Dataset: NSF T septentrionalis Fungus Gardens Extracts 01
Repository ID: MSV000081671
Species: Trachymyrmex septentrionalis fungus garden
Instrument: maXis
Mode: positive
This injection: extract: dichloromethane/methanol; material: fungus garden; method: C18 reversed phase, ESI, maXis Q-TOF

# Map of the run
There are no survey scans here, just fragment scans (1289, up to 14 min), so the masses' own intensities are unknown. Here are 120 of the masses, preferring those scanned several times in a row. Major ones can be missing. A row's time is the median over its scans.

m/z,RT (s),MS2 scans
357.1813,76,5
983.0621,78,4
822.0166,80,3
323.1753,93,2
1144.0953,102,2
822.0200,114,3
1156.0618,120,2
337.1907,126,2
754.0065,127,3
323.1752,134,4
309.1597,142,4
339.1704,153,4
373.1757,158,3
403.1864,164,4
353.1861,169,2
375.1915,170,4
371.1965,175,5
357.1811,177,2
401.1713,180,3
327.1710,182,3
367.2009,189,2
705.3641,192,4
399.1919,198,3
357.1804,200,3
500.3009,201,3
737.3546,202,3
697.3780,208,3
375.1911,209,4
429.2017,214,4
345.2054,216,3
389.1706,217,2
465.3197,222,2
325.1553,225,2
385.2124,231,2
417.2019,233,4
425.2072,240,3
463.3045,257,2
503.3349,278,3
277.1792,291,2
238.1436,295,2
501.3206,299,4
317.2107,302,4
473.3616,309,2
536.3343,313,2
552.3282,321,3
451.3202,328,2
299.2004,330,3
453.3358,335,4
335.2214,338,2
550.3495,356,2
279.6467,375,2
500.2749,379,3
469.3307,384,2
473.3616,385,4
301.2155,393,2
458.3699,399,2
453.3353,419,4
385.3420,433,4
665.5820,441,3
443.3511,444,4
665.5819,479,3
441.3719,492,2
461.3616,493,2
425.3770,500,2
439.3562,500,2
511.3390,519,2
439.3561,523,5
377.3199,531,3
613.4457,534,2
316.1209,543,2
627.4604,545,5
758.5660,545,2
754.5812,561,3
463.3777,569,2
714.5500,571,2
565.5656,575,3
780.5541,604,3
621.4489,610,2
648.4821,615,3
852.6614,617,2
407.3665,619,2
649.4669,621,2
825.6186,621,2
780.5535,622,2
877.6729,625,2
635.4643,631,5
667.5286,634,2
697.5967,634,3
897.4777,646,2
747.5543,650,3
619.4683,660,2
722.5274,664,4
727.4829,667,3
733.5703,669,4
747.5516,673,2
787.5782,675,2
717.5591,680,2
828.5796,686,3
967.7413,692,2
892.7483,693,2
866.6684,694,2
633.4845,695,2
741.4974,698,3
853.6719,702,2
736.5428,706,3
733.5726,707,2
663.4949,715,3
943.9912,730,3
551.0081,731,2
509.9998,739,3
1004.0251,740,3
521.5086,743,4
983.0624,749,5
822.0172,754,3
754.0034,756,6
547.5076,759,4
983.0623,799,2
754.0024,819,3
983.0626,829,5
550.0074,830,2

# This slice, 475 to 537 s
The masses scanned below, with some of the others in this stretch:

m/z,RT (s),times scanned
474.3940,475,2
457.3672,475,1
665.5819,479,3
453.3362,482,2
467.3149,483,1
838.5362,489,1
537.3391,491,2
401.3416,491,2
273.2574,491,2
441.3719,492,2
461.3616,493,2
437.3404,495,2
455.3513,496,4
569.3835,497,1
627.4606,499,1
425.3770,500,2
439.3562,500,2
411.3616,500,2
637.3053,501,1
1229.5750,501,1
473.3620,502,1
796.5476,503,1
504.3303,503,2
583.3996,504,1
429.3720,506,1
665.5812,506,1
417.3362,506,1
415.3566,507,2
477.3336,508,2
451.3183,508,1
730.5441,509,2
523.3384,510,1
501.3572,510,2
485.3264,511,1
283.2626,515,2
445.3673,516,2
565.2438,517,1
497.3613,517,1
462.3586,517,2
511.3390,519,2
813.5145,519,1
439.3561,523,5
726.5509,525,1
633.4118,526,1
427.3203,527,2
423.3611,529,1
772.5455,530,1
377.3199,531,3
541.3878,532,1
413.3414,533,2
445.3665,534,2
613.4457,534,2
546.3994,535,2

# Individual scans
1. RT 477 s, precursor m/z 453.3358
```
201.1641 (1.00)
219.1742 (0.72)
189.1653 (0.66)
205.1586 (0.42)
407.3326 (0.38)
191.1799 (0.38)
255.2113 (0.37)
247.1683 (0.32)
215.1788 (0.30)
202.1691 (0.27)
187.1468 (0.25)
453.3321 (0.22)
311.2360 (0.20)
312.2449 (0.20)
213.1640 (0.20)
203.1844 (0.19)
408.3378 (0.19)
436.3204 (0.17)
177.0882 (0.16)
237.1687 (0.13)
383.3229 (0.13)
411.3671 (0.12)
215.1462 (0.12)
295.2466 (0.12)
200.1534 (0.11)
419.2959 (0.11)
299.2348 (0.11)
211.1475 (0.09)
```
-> Ion formula C30H45O3+; adduct and structure open.
Annotated peaks:
m/z 191.1799 C14H23+
m/z 201.1641 C15H21+
m/z 205.1586 C14H21O+
m/z 211.1475 C16H19+
m/z 213.1640 C16H21+
m/z 215.1788 C16H23+
m/z 219.1742 C15H23O+
m/z 247.1683 C16H23O2+
m/z 255.2113 C19H27+
m/z 311.2360 C22H31O+
m/z 312.2449 C22H32O+•
m/z 419.2959 C29H39O2+
m/z 453.3321 C30H45O3+ (precursor)

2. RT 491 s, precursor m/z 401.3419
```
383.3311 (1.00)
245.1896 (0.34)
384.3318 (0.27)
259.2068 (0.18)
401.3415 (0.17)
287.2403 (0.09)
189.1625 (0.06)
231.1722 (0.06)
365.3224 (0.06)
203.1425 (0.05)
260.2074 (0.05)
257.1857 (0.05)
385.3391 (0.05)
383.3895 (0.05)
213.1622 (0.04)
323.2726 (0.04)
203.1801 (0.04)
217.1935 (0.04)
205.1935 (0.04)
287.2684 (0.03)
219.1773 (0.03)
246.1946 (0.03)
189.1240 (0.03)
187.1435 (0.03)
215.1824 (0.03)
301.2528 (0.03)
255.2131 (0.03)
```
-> Ion C27H45O2+, likely [M+H]+ of C27H44O2; structure open.
Annotated peaks:
m/z 203.1425 C14H19O+
m/z 245.1896 C17H25O+
m/z 323.2726 C24H35+
m/z 383.3311 C27H43O+ (loss of H2O)
m/z 401.3415 C27H45O2+ (precursor)
Chance of each structure for C27H44O2 [M+H]+:
alfacalcidol, C=C1C(=CC=C2CCCC3(C)C2CCC3C(C)CCCC(C)C)CC(O)CC1O (0.31)
cholesta-5,7-dien-3beta,4beta-diol, CC(C)CCCC(C)C1CCC2C3=CC=C4C(O)C(O)CCC4(C)C3CCC21C (0.11)
cholesta-5,7-dien-3beta,25-diol, CC(CCCC(C)(C)O)C1CCC2C3=CC=C4CC(O)CCC4(C)C3CCC21C (0.09)
something else (0.49)

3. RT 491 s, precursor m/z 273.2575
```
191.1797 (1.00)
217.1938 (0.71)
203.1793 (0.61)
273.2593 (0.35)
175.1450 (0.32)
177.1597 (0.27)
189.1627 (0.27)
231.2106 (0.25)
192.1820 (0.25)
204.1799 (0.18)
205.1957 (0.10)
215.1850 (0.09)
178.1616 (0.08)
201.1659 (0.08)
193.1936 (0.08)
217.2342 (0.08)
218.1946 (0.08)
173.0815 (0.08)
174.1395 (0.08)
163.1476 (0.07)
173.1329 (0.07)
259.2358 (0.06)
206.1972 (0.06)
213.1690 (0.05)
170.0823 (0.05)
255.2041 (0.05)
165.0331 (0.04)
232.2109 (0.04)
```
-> Ion formula C20H33+; adduct and structure open.
Annotated peaks:
m/z 163.1476 C12H19+
m/z 173.1329 C13H17+
m/z 189.1627 C14H21+ (loss of C6H12)
m/z 191.1797 C14H23+ (loss of C6H10)
m/z 203.1793 C15H23+ (loss of C5H10)
m/z 205.1957 C15H25+ (loss of C5H8)
m/z 217.1938 C16H25+ (loss of C4H8)
m/z 231.2106 C17H27+ (loss of C3H6)
m/z 273.2593 C20H33+ (precursor)

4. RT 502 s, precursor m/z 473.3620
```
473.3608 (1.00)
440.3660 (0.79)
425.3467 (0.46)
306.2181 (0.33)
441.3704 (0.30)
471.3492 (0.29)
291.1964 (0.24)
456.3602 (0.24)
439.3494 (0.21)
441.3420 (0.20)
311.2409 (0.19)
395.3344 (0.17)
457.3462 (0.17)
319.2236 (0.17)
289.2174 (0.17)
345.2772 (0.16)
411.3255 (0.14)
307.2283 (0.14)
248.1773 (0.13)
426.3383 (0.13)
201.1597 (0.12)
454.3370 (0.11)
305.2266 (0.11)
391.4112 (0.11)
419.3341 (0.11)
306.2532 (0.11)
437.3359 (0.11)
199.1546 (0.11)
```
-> Ion formula C30H49O4+; adduct and structure open.

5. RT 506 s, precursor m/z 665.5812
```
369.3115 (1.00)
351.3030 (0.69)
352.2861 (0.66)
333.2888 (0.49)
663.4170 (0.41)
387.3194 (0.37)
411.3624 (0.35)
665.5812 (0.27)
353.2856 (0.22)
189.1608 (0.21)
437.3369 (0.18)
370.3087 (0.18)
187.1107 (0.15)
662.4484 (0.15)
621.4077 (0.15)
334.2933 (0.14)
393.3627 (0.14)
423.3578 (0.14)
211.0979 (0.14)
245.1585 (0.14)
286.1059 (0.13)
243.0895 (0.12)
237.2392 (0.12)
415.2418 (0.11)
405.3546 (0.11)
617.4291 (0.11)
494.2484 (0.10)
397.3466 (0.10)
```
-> Ion formula probably C40H77N2O5+.
Annotated peaks:
m/z 187.1107 C13H15O+
m/z 333.2888 C21H37N2O+
m/z 351.3030 C26H39+
m/z 352.2861 C24H36N2+•
m/z 369.3115 C21H41N2O3+
m/z 423.3578 C25H47N2O3+
m/z 437.3369 C25H45N2O4+
m/z 665.5812 C40H77N2O5+ (precursor)

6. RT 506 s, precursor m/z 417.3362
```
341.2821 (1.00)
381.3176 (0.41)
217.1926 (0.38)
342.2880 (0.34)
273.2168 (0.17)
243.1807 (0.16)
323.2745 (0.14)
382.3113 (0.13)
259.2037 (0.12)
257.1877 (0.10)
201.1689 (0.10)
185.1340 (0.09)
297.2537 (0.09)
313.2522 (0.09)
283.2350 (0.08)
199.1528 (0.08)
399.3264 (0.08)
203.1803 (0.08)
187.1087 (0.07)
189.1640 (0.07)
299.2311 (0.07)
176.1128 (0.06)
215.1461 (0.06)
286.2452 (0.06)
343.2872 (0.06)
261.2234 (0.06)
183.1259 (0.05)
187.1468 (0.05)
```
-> Ion formula C27H45O3+; adduct and structure open.

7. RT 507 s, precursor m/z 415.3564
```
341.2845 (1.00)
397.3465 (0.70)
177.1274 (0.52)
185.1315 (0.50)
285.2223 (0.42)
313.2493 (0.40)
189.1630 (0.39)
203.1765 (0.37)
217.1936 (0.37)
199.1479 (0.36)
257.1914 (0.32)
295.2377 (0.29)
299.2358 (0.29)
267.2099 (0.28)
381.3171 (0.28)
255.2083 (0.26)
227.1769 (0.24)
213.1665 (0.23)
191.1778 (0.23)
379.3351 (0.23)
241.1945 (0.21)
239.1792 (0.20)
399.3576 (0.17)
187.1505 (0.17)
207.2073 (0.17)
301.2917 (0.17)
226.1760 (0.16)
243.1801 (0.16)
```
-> Ion formula C28H47O2+; adduct and structure open.

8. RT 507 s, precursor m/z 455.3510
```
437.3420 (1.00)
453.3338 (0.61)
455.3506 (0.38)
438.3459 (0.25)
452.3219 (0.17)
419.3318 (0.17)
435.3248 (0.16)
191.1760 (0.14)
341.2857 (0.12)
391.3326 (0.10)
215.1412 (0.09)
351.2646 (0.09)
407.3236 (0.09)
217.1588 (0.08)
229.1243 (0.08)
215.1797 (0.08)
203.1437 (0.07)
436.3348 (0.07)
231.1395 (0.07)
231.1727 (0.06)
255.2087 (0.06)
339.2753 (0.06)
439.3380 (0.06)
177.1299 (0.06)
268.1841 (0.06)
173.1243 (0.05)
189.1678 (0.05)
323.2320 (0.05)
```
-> Ion C30H47O3+, likely [M+H]+ of C30H46O3; structure open.

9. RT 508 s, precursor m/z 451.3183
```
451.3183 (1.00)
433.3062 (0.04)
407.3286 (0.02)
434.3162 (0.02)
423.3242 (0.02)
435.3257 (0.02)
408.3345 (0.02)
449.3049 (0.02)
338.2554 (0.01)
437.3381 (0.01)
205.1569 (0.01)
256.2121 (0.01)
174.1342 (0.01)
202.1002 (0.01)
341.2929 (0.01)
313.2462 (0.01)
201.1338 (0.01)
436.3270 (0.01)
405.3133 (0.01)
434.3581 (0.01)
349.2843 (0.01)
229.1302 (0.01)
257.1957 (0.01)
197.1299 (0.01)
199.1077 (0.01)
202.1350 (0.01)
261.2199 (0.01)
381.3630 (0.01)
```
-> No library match. No formula scored well. Mass differences fit CO to 423.3242, CO2 to 407.3286, CH2O2 to 405.3133.

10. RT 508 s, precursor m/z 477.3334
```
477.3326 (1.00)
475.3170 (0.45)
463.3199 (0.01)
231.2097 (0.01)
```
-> Ion formula probably C30H46NaO3+.

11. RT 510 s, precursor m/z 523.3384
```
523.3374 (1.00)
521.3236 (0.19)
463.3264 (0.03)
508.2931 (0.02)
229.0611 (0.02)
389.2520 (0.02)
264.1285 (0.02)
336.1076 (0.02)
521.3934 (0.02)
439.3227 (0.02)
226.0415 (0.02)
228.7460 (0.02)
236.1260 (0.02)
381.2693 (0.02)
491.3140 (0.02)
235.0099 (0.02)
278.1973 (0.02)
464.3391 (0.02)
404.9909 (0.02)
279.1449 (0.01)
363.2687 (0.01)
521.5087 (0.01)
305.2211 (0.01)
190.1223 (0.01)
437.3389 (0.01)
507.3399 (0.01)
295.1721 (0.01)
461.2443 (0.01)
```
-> Ion formula probably C31H48NaO5+.

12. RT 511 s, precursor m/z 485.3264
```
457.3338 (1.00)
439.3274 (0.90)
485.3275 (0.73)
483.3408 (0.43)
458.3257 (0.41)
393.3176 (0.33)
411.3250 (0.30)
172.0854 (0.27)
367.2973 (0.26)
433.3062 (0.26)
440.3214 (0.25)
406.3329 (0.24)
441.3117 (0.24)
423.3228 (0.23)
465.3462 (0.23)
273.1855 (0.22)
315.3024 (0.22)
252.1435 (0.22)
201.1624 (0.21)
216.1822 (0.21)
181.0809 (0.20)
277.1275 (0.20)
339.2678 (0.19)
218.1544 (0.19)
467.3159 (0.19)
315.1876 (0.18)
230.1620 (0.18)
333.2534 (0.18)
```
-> Ion formula probably C30H45O5+.

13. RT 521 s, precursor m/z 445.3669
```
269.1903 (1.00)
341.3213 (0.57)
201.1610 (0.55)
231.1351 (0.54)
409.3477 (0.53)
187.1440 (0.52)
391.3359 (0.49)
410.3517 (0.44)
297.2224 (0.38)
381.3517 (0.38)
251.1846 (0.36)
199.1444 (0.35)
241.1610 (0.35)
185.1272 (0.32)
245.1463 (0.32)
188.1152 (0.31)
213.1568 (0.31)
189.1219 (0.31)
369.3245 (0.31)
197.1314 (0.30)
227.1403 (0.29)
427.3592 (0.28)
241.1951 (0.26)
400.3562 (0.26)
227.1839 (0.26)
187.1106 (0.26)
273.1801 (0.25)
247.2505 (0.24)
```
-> Ion formula C29H49O3+; adduct and structure open. Much of the strong signal is not assigned to this ion.

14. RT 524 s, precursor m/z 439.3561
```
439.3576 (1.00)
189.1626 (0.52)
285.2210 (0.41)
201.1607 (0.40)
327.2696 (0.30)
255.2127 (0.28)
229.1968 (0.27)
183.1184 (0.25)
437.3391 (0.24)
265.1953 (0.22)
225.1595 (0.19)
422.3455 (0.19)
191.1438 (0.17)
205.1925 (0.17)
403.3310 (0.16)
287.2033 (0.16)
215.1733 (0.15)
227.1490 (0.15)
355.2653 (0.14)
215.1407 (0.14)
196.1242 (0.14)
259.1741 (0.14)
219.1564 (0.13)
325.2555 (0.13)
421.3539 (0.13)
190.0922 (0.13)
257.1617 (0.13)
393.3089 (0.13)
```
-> Ion formula C30H47O2+; adduct and structure open.

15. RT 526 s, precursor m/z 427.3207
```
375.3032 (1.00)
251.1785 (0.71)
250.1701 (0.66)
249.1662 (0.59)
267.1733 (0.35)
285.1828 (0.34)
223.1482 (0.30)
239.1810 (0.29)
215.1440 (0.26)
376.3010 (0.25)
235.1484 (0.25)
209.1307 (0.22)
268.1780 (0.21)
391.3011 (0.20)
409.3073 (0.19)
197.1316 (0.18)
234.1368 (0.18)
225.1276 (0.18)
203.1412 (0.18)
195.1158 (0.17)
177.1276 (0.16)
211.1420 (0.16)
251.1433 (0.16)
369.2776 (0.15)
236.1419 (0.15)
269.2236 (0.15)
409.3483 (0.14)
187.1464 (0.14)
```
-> Ion formula probably C28H43O3+.

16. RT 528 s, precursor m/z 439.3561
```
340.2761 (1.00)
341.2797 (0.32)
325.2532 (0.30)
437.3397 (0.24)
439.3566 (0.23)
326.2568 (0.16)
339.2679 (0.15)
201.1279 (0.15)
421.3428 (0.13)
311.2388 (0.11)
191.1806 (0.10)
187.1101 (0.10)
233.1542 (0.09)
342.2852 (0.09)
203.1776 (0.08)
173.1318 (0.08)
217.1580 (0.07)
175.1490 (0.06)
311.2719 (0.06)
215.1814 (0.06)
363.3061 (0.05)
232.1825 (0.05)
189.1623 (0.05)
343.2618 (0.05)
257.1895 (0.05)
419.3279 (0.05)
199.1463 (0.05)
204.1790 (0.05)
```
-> Ion formula C30H47O2+; adduct and structure open.
Annotated peaks:
m/z 173.1318 C13H17+
m/z 201.1279 C14H17O+
m/z 217.1580 C15H21O+
m/z 233.1542 C15H21O2+
m/z 257.1895 C18H25O+
m/z 311.2719 C23H35+
m/z 325.2532 C23H33O+
m/z 339.2679 C24H35O+
m/z 340.2761 C24H36O+•
m/z 343.2618 C23H35O2+ (loss of C7H12)
m/z 439.3566 C30H47O2+ (precursor)

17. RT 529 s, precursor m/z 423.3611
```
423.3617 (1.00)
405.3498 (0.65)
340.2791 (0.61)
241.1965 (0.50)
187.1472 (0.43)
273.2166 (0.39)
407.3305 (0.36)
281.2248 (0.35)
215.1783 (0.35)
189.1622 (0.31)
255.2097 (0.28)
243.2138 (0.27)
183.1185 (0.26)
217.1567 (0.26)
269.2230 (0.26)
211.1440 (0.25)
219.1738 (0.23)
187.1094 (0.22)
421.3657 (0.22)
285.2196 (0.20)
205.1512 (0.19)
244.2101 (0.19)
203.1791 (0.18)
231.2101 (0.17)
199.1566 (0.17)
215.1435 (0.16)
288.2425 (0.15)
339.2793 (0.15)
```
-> Ion formula probably C30H47O+.

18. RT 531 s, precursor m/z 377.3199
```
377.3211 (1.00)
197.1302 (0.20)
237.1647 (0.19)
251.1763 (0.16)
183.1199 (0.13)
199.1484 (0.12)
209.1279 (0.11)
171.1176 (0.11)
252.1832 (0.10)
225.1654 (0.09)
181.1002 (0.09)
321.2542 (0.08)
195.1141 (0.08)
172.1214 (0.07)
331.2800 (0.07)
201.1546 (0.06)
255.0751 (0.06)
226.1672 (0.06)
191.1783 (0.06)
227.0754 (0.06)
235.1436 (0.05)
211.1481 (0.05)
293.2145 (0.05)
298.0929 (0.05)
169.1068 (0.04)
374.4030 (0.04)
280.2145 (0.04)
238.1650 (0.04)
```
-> Ion formula probably C28H41+. A better scan would help confirm this.

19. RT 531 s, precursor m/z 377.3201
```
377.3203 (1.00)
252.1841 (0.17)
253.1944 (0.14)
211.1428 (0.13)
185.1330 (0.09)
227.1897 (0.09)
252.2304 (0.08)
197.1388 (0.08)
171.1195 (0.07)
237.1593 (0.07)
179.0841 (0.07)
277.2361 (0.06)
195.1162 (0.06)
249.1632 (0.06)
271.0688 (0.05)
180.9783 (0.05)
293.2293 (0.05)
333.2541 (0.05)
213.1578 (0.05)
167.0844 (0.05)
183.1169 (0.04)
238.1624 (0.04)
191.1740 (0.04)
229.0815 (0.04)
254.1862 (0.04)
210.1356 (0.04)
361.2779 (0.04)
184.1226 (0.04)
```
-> Ion formula probably C28H41+.

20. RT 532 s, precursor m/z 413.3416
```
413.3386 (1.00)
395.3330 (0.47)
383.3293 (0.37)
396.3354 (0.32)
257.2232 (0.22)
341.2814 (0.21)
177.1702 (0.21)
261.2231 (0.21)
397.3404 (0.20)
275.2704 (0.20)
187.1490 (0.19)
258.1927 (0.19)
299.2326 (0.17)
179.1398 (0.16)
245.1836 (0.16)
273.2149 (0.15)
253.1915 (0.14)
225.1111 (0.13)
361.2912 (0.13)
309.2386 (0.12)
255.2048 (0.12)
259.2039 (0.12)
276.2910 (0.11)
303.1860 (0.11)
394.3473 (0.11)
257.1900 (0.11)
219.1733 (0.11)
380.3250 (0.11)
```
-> Ion formula probably C28H45O2+.

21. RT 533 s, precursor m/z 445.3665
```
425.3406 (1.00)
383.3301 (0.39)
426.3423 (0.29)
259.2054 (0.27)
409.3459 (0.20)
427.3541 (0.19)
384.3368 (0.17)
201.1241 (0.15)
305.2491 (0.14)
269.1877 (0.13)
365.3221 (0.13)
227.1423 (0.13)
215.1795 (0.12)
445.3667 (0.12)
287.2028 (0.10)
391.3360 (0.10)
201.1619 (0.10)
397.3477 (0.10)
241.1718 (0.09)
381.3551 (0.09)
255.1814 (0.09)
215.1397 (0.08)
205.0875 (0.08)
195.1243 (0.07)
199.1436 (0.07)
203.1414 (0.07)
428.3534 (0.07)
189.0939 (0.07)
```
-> Ion formula C29H49O3+; adduct and structure open.

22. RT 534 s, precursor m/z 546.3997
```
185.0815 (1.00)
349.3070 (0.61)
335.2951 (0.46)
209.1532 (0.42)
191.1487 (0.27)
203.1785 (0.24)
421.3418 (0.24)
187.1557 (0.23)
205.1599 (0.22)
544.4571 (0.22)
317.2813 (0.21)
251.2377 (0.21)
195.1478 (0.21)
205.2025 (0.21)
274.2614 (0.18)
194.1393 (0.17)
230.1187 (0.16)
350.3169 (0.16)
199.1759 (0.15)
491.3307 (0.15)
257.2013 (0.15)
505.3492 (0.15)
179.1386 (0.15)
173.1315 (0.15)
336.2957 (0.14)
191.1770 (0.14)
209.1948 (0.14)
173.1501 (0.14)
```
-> Ion formula probably C29H56NO8+. Another ion of the same compound would help confirm this.

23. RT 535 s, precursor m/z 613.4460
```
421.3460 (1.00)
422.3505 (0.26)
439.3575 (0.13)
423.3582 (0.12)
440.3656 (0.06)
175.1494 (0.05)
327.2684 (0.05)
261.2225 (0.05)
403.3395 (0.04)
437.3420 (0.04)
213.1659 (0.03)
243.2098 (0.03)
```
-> Ion C38H61O6+, likely [M+H]+ of C38H60O6; structure open. Class: Prenol lipids.
Annotated peaks:
m/z 327.2684 C23H35O+
m/z 403.3395 C23H47O5+
m/z 421.3460 C30H45O+
m/z 439.3575 C30H47O2+
Chance of each structure for C38H60O6 [M+H]+:
CCC(C)(CC(=O)O)CC(=O)OC1CCC2(C)C(CCC3(C)C2CC=C2C4CC(C)(C)CCC4(C(=O)O)CCC23C)C1(C)C (0.28)
C=C(C)C1CCC2(C(=O)OCC3COC(C)(C)O3)CCC3(C)C(CCC4C5(C)CCC(OC(C)=O)C(C)(C)C5CCC43C)C12 (0.06)
C=C(C)C1CCC2(C(=O)O)CCC3(C)C(CCC4C5(C)CCC(OC(=O)CC(C)(C)CC(=O)OC)C(C)(C)C5CCC43C)C12 (0.06)
CC1(C)CCC2(C(=O)O)CCC3(C)C(=CCC4C5(C)CCC(OC(=O)CCCCCCC(=O)O)C(C)(C)C5CCC43C)C2C1 (0.05)
C=C(C)C1CCC2(C(=O)OC(C)(C)C)CCC3(C)C(CCC4C5(C)CCC(OC(C)=O)C(C)(COC(C)=O)C5CCC43C)C12 (0.05)
something else (0.50)

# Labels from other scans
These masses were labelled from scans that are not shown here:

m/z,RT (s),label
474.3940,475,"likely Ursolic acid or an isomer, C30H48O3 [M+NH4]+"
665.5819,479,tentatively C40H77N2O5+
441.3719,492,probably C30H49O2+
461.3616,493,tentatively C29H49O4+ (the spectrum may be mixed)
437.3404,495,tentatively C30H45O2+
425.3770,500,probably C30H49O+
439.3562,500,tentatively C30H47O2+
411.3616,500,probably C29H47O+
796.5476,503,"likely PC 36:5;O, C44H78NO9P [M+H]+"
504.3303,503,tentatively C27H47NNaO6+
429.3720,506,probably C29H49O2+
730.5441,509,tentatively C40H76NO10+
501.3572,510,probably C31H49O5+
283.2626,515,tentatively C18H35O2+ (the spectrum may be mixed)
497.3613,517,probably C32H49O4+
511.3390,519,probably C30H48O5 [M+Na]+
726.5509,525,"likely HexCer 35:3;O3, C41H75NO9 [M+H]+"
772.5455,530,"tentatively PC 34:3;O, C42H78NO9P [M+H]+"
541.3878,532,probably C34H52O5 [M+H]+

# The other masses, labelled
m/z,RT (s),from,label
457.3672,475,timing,probably [M+H]+ of the molecule that gives 474.3940 (likely Ursolic acid or an isomer)
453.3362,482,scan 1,C30H45O3+
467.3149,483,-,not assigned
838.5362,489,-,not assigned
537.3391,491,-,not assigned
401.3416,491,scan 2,probably C27H44O2 [M+H]+
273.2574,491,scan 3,C20H33+
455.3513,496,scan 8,probably C30H46O3 [M+H]+
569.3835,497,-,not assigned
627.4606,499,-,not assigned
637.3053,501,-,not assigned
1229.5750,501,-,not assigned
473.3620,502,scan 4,probably C30H49O4+
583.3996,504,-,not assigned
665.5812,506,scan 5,tentatively C40H77N2O5+
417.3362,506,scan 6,probably C27H45O3+
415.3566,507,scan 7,probably C28H47O2+
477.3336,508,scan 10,tentatively C30H46NaO3+
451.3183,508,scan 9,not assigned
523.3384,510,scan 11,tentatively C31H48NaO5+
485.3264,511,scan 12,tentatively C30H45O5+
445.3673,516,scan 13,probably C29H49O3+ (the spectrum may be mixed)
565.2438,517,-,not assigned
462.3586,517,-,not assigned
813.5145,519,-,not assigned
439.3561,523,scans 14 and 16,probably C30H47O2+
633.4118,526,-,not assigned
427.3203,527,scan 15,tentatively C28H43O3+
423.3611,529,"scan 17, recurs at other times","tentatively C30H47O+ (perhaps background, or a peak's tail)"
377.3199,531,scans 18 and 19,tentatively C28H41+
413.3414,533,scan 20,tentatively C28H45O2+
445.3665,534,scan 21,probably C29H49O3+
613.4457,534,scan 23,probably C38H60O6 [M+H]+
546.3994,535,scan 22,tentatively C29H56NO8+

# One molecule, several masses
- At 475 s, 2 masses probably come from one molecule, likely Ursolic acid or an isomer (C30H48O3): 474.3940 [M+NH4]+ and 457.3672 [M+H]+.